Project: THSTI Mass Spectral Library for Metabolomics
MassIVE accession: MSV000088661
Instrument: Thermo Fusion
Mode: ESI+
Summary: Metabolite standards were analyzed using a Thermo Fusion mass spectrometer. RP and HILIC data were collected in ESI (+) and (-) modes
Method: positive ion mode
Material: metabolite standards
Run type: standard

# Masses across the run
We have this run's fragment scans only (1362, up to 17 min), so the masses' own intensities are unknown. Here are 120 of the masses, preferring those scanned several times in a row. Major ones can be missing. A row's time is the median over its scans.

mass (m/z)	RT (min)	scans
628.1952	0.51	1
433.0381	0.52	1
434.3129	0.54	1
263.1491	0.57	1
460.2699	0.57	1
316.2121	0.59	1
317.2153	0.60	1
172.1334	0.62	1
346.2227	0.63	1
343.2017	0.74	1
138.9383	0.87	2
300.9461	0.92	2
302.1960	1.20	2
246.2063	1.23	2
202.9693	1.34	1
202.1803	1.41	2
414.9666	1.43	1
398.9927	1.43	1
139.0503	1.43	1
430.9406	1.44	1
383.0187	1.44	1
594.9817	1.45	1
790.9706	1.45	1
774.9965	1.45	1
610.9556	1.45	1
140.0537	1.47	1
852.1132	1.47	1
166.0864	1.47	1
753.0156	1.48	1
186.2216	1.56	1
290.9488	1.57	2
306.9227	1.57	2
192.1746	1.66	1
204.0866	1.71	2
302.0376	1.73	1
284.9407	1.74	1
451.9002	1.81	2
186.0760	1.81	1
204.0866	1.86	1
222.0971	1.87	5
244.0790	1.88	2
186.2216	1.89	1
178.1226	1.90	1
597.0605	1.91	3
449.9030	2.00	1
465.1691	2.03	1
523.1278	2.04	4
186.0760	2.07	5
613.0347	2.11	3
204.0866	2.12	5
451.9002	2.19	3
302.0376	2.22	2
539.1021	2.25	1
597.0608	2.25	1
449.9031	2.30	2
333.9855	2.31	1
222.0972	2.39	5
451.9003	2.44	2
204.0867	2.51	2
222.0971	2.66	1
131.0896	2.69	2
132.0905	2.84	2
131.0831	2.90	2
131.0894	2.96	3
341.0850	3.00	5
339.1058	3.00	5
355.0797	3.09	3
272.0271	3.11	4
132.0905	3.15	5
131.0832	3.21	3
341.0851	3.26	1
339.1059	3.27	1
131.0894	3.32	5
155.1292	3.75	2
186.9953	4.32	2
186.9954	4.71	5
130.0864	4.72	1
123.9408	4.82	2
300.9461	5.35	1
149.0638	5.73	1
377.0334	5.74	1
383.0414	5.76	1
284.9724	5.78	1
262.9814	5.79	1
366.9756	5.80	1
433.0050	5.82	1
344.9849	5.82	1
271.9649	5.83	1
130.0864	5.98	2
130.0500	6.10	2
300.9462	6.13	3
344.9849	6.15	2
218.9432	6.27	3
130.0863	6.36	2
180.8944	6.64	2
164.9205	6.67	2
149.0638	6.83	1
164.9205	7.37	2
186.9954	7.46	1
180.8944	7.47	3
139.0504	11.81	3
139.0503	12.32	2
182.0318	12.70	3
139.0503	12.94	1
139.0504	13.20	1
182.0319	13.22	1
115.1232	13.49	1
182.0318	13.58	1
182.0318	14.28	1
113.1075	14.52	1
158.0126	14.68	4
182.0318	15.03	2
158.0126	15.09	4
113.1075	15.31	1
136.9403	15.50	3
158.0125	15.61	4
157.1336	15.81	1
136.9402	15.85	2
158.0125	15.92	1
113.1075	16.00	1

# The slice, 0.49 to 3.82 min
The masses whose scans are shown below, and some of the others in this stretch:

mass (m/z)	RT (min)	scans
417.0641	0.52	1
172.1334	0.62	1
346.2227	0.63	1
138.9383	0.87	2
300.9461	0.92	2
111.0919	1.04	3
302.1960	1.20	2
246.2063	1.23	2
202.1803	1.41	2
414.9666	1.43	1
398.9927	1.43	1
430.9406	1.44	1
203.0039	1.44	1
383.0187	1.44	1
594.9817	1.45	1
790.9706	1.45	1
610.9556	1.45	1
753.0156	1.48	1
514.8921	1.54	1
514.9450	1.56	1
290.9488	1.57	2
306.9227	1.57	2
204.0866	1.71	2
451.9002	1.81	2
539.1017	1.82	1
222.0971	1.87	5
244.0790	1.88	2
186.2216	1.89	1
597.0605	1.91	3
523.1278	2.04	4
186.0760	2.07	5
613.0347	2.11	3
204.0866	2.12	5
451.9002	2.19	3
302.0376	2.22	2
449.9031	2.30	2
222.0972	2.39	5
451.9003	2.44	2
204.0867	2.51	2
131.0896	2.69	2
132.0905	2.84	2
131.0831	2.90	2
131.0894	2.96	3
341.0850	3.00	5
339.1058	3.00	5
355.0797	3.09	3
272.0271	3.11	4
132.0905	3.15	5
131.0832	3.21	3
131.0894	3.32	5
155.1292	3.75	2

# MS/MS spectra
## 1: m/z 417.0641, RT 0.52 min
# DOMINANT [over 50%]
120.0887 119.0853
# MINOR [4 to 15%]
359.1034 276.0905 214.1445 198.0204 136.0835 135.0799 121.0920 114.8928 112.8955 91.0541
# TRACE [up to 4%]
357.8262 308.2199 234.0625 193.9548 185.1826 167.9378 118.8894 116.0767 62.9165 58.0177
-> By mass alone: 119.0853 C9H11+, 91.0541 C7H7+. No confident formula. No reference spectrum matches.

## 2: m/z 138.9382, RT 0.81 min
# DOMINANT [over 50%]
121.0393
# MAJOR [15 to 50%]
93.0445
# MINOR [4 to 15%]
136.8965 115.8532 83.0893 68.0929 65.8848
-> No confident formula. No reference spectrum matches.

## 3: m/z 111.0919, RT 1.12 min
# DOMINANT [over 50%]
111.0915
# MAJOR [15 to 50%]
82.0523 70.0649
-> Composition C6H11N2+; not identified further. A better scan would help confirm this. Estimated probability 0.98.
Assigned peaks: 111.0915 C6H11N2+ (precursor) | 70.0649 C4H8N+ (C2H3N lost)

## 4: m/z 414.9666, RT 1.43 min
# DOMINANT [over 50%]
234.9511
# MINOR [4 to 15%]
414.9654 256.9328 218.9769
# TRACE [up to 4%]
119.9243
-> Likely inorganic or metal-containing ion. Estimated probability 0.65.

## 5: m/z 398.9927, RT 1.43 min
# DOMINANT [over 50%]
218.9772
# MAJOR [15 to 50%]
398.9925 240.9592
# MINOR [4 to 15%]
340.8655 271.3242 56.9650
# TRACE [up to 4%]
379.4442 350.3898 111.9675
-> Likely inorganic or metal-containing ion. Estimated probability 0.65.

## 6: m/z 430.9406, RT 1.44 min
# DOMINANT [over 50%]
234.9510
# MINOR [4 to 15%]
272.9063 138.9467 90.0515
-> Likely inorganic or metal-containing ion. Estimated probability 0.65.

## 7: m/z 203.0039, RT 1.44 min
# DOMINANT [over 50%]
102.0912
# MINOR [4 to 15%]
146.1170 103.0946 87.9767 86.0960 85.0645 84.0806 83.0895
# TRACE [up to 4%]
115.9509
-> No confident formula. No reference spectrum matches.

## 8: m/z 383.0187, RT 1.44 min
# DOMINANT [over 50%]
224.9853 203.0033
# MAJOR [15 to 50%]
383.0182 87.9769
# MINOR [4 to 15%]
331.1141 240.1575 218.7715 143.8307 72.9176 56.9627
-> Likely inorganic or metal-containing ion. Estimated probability 0.65.

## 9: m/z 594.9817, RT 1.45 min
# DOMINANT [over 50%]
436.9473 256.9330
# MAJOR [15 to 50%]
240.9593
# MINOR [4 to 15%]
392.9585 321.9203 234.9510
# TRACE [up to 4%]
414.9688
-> Likely inorganic or metal-containing ion. Estimated probability 0.65.

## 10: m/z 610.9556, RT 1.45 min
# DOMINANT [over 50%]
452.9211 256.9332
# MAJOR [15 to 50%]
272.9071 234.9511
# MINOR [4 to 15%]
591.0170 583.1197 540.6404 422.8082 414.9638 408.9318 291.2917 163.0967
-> Likely inorganic or metal-containing ion. Estimated probability 0.65.

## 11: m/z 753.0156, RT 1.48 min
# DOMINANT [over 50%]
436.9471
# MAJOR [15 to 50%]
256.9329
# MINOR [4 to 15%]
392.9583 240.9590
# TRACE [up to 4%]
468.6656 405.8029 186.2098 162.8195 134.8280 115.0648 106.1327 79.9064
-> Tentative formulas, best first: C23H23NaO25P+, score 0.46. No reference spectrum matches.

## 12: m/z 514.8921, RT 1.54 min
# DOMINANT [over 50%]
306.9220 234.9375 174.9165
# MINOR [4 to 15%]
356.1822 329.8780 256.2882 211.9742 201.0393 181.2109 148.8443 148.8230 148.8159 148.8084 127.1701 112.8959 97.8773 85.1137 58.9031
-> Likely inorganic or metal-containing ion. Estimated probability 0.65.

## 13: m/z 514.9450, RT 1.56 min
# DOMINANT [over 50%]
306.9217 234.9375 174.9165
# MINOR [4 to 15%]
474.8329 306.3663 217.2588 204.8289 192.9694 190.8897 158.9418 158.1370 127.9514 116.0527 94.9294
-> Likely inorganic or metal-containing ion. Estimated probability 0.80.

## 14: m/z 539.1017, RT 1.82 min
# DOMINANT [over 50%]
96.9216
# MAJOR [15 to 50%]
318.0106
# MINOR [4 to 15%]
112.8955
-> Likely inorganic or metal-containing ion. Estimated probability 0.80.

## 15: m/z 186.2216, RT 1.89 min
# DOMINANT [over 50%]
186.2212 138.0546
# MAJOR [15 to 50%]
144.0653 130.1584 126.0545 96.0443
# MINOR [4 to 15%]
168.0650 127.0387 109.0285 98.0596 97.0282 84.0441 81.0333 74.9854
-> Composition C12H28N+; not identified further. Some main peaks are unassigned, so the spectrum may be mixed.

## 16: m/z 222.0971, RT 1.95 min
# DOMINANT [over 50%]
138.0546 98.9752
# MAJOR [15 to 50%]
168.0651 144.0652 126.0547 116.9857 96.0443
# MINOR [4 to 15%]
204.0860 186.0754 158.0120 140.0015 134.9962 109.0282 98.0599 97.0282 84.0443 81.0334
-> [M+H]+ of C8H15NO6; probably N-acetylglucosamine, CC(=O)NC1C(O)OC(CO)C(O)C1O or a near isomer. Estimated probability 0.72.
Candidates for C8H15NO6 [M+H]+, with the chance of each: N-acetylglucosamine, CC(=O)NC1C(O)OC(CO)C(O)C1O (36%) | N-Acetyl-D-Mannosamine, CC(=O)NC(C=O)C(O)C(O)C(O)CO (12%) | not listed (52%)
Assigned peaks: 204.0860 C8H14NO5+ (H2O lost) | 186.0754 C8H12NO4+ (2 H2O lost) | 168.0651 C8H10NO3+ (3 H2O lost) | 144.0652 C6H10NO3+ (C2H6O3 lost) | 138.0546 C7H8NO2+ | 126.0547 C6H8NO2+ | 109.0282 C6H5O2+ | 98.0599 C5H8NO+ | 97.0282 C5H5O2+ | 96.0443 C5H6NO+ | 84.0443 C4H6NO+ | 81.0334 C5H5O+

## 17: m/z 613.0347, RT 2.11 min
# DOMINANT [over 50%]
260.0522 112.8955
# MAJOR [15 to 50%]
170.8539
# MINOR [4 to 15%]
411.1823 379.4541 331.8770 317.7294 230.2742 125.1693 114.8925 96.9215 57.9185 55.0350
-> Likely inorganic or metal-containing ion. Estimated probability 0.80.

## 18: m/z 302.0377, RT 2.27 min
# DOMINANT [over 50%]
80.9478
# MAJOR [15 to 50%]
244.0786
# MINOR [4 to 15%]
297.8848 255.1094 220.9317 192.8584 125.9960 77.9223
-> Likely inorganic or metal-containing ion. Estimated probability 0.65.

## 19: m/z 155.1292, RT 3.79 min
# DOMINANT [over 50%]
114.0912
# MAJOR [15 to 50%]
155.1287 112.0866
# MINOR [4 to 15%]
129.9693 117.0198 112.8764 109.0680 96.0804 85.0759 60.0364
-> By mass alone: 114.0912 C6H12NO+, 112.0866 C5H10N3+, 96.0804 C6H10N+, 85.0759 C4H9N2+. No confident formula. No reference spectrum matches.

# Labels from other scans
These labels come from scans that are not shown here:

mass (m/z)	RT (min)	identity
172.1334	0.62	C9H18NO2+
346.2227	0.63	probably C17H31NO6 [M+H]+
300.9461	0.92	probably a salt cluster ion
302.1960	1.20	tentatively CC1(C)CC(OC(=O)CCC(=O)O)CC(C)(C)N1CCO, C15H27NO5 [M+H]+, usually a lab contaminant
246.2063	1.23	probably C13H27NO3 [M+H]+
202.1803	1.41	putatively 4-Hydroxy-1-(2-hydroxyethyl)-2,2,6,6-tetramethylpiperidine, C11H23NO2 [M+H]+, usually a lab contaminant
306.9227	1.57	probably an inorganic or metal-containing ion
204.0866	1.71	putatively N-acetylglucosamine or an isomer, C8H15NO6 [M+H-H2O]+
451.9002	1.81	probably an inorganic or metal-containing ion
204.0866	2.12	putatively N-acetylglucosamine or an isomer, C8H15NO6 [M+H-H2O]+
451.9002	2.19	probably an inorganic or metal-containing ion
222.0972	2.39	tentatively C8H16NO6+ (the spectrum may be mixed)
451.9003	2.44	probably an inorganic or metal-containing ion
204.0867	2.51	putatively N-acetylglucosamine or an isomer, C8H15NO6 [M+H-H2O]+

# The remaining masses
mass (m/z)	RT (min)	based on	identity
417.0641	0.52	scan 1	no label
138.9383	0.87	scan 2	no label
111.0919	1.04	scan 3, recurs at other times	probably C6H11N2+ (perhaps background, or a peak's tail)
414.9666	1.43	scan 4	probably an inorganic or metal-containing ion
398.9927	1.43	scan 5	probably an inorganic or metal-containing ion
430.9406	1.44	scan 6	probably an inorganic or metal-containing ion
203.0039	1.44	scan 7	no label
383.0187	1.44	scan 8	probably an inorganic or metal-containing ion
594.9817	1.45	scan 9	probably an inorganic or metal-containing ion
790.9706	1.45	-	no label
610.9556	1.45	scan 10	probably an inorganic or metal-containing ion
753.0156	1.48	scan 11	no label
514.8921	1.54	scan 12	probably an inorganic or metal-containing ion
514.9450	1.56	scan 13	probably an inorganic or metal-containing ion
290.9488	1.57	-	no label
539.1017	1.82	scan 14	probably an inorganic or metal-containing ion
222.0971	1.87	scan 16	likely N-acetylglucosamine or an isomer, C8H15NO6 [M+H]+
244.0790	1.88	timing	probably [M+Na]+ of the molecule that gives 222.0971 (likely N-acetylglucosamine or an isomer)
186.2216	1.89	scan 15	probably C12H28N+ (the spectrum may be mixed)
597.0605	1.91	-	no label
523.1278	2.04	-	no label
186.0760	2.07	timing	probably [M+H-2H2O]+ of the molecule that gives 204.0866 (putatively N-acetylglucosamine or an isomer)
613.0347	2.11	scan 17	probably an inorganic or metal-containing ion
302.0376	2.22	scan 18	probably an inorganic or metal-containing ion
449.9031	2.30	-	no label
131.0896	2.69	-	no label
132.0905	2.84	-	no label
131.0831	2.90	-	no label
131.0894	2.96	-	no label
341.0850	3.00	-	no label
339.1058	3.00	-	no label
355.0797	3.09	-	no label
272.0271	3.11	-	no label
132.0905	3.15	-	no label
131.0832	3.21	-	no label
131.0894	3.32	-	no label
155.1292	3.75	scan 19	no label

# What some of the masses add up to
- At 1.87 min, 2 masses probably come from one molecule, likely N-acetylglucosamine or an isomer (C8H15NO6): 222.0971 [M+H]+ and 244.0790 [M+Na]+.
- At 2.12 min, 2 masses probably come from one molecule, putatively N-acetylglucosamine or an isomer (C8H15NO6): 204.0866 [M+H-H2O]+ and 186.0760 [M+H-2H2O]+.